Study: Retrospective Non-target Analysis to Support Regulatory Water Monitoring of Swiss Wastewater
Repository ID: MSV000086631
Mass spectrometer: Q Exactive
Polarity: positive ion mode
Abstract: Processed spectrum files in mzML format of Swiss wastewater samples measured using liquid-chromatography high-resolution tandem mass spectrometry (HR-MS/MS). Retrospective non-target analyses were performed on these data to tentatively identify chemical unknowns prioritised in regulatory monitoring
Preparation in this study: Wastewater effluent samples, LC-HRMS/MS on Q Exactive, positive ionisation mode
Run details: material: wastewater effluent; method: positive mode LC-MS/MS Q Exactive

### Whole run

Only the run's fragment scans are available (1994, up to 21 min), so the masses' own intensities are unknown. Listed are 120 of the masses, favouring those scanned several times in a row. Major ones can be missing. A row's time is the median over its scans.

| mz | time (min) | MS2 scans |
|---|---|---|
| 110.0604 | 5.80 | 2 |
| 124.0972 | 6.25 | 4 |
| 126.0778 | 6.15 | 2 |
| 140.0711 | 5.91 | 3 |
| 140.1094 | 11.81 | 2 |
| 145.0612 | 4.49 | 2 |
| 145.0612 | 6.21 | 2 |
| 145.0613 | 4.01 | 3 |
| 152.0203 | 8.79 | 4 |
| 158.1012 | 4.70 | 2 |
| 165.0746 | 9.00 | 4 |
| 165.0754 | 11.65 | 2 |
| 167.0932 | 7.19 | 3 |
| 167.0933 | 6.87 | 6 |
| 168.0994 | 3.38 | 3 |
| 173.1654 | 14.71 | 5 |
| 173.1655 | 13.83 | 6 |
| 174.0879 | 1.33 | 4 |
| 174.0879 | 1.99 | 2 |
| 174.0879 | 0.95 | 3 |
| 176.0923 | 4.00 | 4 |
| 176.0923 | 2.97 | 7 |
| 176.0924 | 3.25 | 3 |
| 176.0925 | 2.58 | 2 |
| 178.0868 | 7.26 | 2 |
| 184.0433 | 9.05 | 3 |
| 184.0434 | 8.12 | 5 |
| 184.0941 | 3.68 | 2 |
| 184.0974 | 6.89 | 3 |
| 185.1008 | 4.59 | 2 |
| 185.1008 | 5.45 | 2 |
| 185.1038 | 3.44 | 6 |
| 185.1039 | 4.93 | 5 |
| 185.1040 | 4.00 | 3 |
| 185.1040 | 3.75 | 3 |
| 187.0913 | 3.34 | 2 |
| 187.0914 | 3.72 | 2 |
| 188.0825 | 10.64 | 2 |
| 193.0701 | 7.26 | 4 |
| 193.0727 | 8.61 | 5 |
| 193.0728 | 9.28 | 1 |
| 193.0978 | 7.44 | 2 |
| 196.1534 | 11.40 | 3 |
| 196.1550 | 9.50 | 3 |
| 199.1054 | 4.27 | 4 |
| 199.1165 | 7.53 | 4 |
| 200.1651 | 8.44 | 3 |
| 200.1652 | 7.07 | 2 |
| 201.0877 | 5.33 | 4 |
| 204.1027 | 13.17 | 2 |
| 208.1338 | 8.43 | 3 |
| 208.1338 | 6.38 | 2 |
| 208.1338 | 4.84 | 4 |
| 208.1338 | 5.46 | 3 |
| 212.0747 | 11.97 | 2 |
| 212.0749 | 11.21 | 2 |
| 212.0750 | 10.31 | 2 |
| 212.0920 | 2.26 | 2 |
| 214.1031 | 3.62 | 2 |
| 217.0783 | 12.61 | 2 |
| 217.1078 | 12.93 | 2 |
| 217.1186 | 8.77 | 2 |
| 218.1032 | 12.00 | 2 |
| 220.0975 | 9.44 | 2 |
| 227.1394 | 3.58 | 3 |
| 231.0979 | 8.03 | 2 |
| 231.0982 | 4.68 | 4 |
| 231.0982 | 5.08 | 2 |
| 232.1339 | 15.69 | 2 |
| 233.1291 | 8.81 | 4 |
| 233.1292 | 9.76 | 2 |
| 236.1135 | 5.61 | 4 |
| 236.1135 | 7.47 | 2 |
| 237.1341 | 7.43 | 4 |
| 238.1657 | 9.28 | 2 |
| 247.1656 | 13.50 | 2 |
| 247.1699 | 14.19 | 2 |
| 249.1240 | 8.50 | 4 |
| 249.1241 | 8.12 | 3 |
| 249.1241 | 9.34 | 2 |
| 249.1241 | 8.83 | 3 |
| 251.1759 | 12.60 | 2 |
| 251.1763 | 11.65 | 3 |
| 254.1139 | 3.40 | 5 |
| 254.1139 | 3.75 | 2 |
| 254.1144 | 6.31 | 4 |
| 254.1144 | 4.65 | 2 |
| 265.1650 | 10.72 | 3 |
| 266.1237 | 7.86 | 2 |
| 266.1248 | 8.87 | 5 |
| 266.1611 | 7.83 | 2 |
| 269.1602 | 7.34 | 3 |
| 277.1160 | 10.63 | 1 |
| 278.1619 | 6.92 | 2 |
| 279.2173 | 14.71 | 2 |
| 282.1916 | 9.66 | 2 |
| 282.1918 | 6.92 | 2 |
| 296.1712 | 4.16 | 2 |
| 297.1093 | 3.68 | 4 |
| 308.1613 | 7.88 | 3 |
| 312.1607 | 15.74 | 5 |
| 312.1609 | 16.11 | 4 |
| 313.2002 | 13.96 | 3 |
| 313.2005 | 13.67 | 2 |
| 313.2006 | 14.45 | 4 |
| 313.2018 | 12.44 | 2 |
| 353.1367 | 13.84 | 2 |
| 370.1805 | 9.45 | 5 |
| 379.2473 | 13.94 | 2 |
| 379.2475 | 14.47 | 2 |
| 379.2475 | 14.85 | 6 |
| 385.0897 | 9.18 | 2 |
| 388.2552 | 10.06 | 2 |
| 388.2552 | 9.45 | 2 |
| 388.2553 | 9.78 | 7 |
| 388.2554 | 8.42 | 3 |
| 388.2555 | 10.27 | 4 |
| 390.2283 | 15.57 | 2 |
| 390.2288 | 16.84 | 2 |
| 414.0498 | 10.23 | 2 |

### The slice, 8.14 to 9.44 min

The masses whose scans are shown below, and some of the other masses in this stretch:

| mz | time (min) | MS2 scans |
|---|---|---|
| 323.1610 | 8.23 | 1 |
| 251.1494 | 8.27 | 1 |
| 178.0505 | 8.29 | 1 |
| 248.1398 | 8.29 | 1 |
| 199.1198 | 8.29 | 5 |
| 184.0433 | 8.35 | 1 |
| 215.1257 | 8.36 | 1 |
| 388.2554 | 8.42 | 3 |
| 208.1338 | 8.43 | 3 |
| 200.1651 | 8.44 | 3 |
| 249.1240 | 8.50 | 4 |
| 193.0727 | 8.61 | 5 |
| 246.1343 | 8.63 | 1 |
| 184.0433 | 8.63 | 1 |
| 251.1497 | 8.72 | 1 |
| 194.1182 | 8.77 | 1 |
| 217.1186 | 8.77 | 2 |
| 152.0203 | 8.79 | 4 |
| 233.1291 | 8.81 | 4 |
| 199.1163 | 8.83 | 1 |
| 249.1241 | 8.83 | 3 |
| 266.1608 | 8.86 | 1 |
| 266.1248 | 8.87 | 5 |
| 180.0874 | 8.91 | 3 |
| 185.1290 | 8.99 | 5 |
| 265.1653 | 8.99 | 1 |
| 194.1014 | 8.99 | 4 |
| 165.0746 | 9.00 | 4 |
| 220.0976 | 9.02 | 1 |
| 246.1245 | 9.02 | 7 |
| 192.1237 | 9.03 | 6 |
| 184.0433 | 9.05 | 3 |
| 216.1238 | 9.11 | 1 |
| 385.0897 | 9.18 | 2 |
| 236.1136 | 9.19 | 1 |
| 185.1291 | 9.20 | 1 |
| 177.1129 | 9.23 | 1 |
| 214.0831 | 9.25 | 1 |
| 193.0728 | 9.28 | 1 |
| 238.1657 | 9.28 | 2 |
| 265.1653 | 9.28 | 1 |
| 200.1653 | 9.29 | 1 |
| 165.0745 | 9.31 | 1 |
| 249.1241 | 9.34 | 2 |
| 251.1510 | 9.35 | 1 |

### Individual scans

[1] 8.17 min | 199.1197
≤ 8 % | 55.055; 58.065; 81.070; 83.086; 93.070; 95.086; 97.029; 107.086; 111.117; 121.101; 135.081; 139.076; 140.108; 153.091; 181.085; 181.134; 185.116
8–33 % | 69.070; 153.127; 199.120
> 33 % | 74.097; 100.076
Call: Likely formula C8H14N4O2 ([M+H]+, ion C8H15N4O2+).
Annotated peaks: 199.120 C8H15N4O2+ precursor; 100.076 C5H10NO+ (C3H5N3O lost); 83.086 C6H11+ (C2H4N4O2 lost); 74.097 C4H12N+ (C4H3N3O2 lost); 69.070 C5H9+ (C3H6N4O2 lost); 55.055 C4H7+ (C4H8N4O2 lost)

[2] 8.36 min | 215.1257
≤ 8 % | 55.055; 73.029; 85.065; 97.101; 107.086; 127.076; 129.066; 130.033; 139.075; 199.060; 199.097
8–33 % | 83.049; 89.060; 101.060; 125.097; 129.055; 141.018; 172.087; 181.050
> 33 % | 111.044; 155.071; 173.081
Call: By mass alone: 155.071 C8H11O3+, 89.060 C4H9O2+.

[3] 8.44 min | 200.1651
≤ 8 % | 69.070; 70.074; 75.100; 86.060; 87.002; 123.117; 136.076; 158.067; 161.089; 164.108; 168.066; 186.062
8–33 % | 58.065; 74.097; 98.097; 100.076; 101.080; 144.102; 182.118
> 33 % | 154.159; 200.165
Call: Likely formula C11H21NO2 ([M+H]+, ion C11H22NO2+). Likely class: Carboxylic acids and derivatives.
Annotated peaks: 200.165 C11H22NO2+ precursor; 154.159 C10H20N+ (CH2O2 lost); 144.102 C7H14NO2+ (C4H8 lost); 123.117 C9H15+ (C2H7NO2 lost); 100.076 C5H10NO+ (C6H12O lost); 98.097 C6H12N+ (C5H10O2 lost); 86.060 C4H8NO+ (C7H14O lost); 74.097 C4H12N+ (C7H10O2 lost); 69.070 C5H9+ (C6H13NO2 lost); 58.065 C3H8N+ (C8H14O2 lost)

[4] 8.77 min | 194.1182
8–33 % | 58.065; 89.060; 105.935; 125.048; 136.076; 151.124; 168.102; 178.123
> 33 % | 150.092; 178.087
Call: Likely formula C11H15NO2 ([M+H]+, ion C11H16NO2+).
Annotated peaks: 178.087 C10H12NO2+ (CH4 lost); 168.102 C9H14NO2+ (C2H2 lost); 150.092 C9H12NO+ (C2H4O lost); 136.076 C8H10NO+ (C3H6O lost); 125.048 C6H7NO2+•; 58.065 C3H8N+ (C8H8O2 lost)

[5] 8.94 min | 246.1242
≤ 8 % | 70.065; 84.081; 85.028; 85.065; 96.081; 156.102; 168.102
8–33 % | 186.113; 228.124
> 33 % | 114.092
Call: 4-Acetamidoantipyrine, CC(=O)Nc1c(C)n(C)n(-c2ccccc2)c1=O; C13H15N3O2, [M+H]+. No standard was run. Likely class: Azoles. A better scan would help confirm this.
Annotated peaks: 114.092 C6H12NO+ (C7H4N2O lost); 96.081 C6H10N+ (C7H6N2O2 lost); 85.065 C5H9O+ (C8H7N3O lost); 84.081 C5H10N+ (C8H6N2O2 lost); 70.065 C4H8N+ (C9H8N2O2 lost)
Structure candidates for C13H15N3O2 [M+H]+, most likely first: 4-Acetamidoantipyrine, CC(=O)Nc1c(C)n(C)n(-c2ccccc2)c1=O 0.91; other 0.09

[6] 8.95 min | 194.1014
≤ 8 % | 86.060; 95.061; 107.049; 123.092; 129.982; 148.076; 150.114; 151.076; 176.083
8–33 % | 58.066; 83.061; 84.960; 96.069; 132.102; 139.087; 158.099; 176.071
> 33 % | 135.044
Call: By mass alone: 132.102 C6H14NO2+, 83.061 C4H7N2+, 58.066 C3H8N+.

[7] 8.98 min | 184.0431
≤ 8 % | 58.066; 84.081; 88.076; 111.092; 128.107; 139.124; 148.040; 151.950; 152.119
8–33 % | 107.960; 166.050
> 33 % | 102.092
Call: Not annotated.

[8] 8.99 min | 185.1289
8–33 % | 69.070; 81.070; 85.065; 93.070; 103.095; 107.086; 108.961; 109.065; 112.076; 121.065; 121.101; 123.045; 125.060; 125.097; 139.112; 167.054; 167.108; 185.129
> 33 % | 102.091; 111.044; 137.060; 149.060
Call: Tentative composition C9H17N2O2+.
Annotated peaks: 185.129 C9H17N2O2+ precursor; 125.097 C8H13O+ (CH4N2O lost); 125.060 C7H9O2+ (C2H8N2 lost); 121.065 C8H9O+; 112.076 C6H10NO+ (C3H7NO lost); 111.044 C6H7O2+ (C3H10N2 lost); 109.065 C7H9O+ (C2H8N2O lost); 107.086 C8H11+ (CH6N2O2 lost); 102.091 C5H12NO+ (C4H5NO lost); 93.070 C7H9+ (C2H8N2O2 lost); 85.065 C5H9O+ (C4H8N2O lost); 81.070 C6H9+ (C3H8N2O2 lost); 69.070 C5H9+ (C4H8N2O2 lost)

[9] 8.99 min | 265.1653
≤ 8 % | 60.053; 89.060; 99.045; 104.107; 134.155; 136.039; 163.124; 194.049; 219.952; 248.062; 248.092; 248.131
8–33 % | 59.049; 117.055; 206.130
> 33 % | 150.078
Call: Ion formula C12H25O6+; adduct and structure open. A better scan would help confirm this. Much of the strong signal is not assigned to this ion.

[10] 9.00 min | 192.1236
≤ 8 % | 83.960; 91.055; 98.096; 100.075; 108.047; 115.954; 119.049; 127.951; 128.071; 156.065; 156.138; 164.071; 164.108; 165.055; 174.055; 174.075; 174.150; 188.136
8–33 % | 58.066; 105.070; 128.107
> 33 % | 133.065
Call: Tentative composition C8H18NO4+. This spectrum alone may not be enough to confirm it.

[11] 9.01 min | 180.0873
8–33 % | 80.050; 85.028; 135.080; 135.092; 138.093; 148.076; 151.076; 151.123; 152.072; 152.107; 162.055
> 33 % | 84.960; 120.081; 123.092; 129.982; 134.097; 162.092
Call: Not annotated.

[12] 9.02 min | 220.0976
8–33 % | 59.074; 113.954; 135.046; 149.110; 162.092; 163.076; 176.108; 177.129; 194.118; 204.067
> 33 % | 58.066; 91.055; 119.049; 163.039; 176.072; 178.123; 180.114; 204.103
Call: Ion formula C12H14NO3+; adduct and structure open.
Annotated peaks: 204.067 C11H10NO3+ (CH4 lost); 176.108 C11H14NO+ (CO2 lost); 176.072 C10H10NO2+ (C2H4O lost); 163.076 C10H11O2+ (C2H3NO lost); 163.039 C9H7O3+ (C3H7N lost); 162.092 C10H12NO+ (C2H2O2 lost); 119.049 C8H7O+ (C4H7NO2 lost); 91.055 C7H7+ (C5H7NO3 lost); 58.066 C3H8N+ (C9H6O3 lost)

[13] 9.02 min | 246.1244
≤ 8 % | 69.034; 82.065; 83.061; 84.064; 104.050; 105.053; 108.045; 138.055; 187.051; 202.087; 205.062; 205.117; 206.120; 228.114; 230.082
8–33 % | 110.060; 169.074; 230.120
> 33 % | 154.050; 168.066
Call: Ion formula C13H16N3O2+; adduct and structure open. A better scan would help confirm this. Much of the strong signal is not assigned to this ion.

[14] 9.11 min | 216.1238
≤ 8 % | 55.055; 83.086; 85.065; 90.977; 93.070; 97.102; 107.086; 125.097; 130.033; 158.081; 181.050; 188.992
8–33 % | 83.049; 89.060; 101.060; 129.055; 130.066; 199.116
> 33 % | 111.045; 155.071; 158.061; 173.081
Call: Likely formula C10H14O4 ([M+NH4]+, ion C10H18NO4+).
Annotated peaks: 173.081 C8H13O4+ (C2H5N lost); 158.081 C7H12NO3+ (C3H6O lost); 155.071 C8H11O3+ (C2H7NO lost); 129.055 C6H9O3+ (C4H9NO lost); 125.097 C8H13O+ (C2H5NO3 lost); 111.045 C6H7O2+ (C4H11NO2 lost); 107.086 C8H11+ (C2H7NO4 lost); 101.060 C5H9O2+ (C5H9NO2 lost); 97.102 C7H13+ (C3H5NO4 lost); 93.070 C7H9+ (C3H9NO4 lost); 89.060 C4H9O2+ (C6H9NO2 lost); 83.086 C6H11+ (C4H7NO4 lost); 83.049 C5H7O+ (C5H11NO3 lost); 55.055 C4H7+ (C6H11NO4 lost)
Structure candidates for C10H14O4 [M+NH4]+, most likely first: bis(ethenyl) hexanedioate, C=COC(=O)CCCCC(=O)OC=C 0.16; other 0.84

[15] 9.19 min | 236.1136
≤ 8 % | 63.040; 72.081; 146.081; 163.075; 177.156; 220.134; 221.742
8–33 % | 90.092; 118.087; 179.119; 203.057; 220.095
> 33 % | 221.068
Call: By mass alone: 118.087 C5H12NO2+, 90.092 C4H12NO+, 72.081 C4H10N+.

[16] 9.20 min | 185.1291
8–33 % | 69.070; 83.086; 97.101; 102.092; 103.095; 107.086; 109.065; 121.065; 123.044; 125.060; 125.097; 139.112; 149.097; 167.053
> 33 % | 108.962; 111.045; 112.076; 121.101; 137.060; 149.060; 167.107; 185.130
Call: Tentative composition C9H17N2O2+.
Annotated peaks: 185.130 C9H17N2O2+ precursor; 125.097 C8H13O+ (CH4N2O lost); 125.060 C7H9O2+ (C2H8N2 lost); 121.065 C8H9O+; 112.076 C6H10NO+ (C3H7NO lost); 111.045 C6H7O2+ (C3H10N2 lost); 109.065 C7H9O+ (C2H8N2O lost); 107.086 C8H11+ (CH6N2O2 lost); 102.092 C5H12NO+ (C4H5NO lost); 97.101 C7H13+ (C2H4N2O2 lost); 83.086 C6H11+ (C3H6N2O2 lost); 69.070 C5H9+ (C4H8N2O2 lost)

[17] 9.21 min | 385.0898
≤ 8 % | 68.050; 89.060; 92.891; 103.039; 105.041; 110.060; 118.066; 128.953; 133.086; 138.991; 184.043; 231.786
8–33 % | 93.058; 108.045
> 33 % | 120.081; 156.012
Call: Tentative composition C16H21N2O5S2+.
Annotated peaks: 184.043 C8H10NO2S+; 156.012 C6H6NO2S+; 120.081 C8H10N+; 118.066 C8H8N+; 108.045 C6H6NO+; 103.039 C4H7O3+; 89.060 C4H9O2+
Structure candidates for C16H20N2O5S2 [M+H]+, most likely first: 4-[2-[2-(4-aminophenyl)sulfonylethoxy]ethylsulfonyl]aniline, Nc1ccc(S(=O)(=O)CCOCCS(=O)(=O)c2ccc(N)cc2)cc1 0.46; other 0.54

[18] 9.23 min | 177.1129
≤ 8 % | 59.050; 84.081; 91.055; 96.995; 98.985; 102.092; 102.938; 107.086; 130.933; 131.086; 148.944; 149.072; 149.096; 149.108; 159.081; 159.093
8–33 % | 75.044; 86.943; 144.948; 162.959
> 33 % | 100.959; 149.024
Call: By mass alone: 75.044 C3H7O2+.

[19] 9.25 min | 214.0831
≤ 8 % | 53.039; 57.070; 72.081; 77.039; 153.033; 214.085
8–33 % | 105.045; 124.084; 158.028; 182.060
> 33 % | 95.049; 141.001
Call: By mass alone: 105.045 C6H5N2+, 95.049 C6H7O+, 77.039 C6H5+, 57.070 C4H9+, 53.039 C4H5+.

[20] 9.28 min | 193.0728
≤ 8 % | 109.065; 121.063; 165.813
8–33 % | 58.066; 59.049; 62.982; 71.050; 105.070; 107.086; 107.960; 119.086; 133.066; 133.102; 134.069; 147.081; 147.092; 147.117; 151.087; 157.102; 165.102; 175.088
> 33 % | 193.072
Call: By mass alone: 119.086 C9H11+, 71.050 C4H7O+, 59.049 C3H7O+, 58.066 C3H8N+.

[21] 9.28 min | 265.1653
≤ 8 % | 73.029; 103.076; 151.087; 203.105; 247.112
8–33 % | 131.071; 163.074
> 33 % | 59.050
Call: Likely formula C12H24O6 ([M+H]+, ion C12H25O6+).
Annotated peaks: 131.071 C6H11O3+ (C6H14O3 lost); 103.076 C5H11O2+ (C7H14O4 lost); 73.029 C3H5O2+ (C9H20O4 lost); 59.050 C3H7O+

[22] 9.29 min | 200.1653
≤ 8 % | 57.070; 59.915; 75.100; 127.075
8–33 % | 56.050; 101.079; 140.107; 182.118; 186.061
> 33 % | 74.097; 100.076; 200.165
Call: Ion formula C11H22NO2+; adduct and structure open.
Annotated peaks: 200.165 C11H22NO2+ precursor; 140.107 C8H14NO+ (C3H8O lost); 127.075 C7H11O2+ (C4H11N lost); 100.076 C5H10NO+ (C6H12O lost); 74.097 C4H12N+ (C7H10O2 lost); 57.070 C4H9+ (C7H13NO2 lost); 56.050 C3H6N+ (C8H16O2 lost)

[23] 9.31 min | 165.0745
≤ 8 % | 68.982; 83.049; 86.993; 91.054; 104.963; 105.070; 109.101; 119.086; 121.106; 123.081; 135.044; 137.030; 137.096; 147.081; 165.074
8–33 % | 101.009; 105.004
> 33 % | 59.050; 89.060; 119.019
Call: By mass alone: 89.060 C4H9O2+, 59.050 C3H7O+. Commonly read as 89.060 (polyethylene glycol unit), though other structures fit.

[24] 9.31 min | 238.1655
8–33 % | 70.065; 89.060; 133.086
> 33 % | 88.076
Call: Ion formula C10H24NO5+; adduct and structure open.
Annotated peaks: 133.086 C6H13O3+ (C4H11NO2 lost); 89.060 C4H9O2+ (C6H15NO3 lost); 88.076 C4H10NO+ (C6H14O4 lost); 70.065 C4H8N+

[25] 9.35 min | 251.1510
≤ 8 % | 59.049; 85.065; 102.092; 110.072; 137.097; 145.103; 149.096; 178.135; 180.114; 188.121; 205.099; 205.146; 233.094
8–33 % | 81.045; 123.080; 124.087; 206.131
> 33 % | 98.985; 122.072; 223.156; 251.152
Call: Losses from the precursor: CO to 223.156. By mass alone: 124.087 C6H10N3+, 122.072 C6H8N3+, 102.092 C5H12NO+, 81.045 C4H5N2+, 59.049 C3H7O+.

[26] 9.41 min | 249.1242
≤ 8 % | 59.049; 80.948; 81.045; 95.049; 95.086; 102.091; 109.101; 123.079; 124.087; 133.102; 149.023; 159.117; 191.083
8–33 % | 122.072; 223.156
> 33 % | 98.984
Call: By mass alone: 124.087 C6H10N3+, 81.045 C4H5N2+, 59.049 C3H7O+.

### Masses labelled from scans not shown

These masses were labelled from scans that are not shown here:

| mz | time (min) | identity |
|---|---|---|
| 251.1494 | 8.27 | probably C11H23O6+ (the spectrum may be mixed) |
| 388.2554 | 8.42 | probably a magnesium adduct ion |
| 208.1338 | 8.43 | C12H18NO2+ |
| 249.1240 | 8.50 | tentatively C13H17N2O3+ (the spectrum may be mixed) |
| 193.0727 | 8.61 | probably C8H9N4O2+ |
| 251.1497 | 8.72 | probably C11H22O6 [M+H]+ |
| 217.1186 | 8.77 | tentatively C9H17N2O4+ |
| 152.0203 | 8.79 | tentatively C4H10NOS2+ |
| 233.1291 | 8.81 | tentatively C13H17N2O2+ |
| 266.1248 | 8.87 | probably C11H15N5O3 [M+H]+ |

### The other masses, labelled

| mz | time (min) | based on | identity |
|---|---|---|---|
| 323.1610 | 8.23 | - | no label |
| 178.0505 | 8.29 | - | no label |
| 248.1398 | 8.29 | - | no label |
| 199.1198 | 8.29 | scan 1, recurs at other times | probably C8H14N4O2 [M+H]+ (perhaps background, or a peak's tail) |
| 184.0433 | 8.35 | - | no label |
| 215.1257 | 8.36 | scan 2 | no label |
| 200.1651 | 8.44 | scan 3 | probably C11H21NO2 [M+H]+ |
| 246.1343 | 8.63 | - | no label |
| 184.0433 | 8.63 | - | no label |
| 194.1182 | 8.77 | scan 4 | probably C11H15NO2 [M+H]+ |
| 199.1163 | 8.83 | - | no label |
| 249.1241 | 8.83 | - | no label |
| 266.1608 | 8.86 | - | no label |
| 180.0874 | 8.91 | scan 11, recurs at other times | no label (perhaps background, or a peak's tail) |
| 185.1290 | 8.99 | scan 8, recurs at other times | tentatively C9H17N2O2+ (perhaps background, or a peak's tail) |
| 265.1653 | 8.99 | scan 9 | probably C12H25O6+ (the spectrum may be mixed) |
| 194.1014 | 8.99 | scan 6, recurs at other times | no label (perhaps background, or a peak's tail) |
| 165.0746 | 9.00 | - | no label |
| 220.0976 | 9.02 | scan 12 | C12H14NO3+ |
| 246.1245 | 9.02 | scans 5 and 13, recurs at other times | likely 4-Acetamidoantipyrine, C13H15N3O2 [M+H]+ (perhaps background, or a peak's tail) |
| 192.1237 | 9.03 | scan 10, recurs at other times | tentatively C8H18NO4+ (perhaps background, or a peak's tail) |
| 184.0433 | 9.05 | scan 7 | no label |
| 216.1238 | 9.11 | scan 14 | probably C10H14O4 [M+NH4]+ |
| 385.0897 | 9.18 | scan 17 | tentatively C16H21N2O5S2+ |
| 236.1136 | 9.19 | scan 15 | no label |
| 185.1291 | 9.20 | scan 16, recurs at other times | tentatively C9H17N2O2+ (perhaps background, or a peak's tail) |
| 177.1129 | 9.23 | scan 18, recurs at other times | no label (perhaps background, or a peak's tail) |
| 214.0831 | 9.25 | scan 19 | no label |
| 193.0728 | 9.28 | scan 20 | no label |
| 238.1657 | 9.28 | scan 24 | C10H24NO5+ |
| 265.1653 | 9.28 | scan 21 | probably C12H24O6 [M+H]+ |
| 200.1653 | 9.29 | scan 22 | C11H22NO2+ |
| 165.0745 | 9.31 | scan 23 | no label |
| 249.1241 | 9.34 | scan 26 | no label |
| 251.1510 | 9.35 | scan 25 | no label |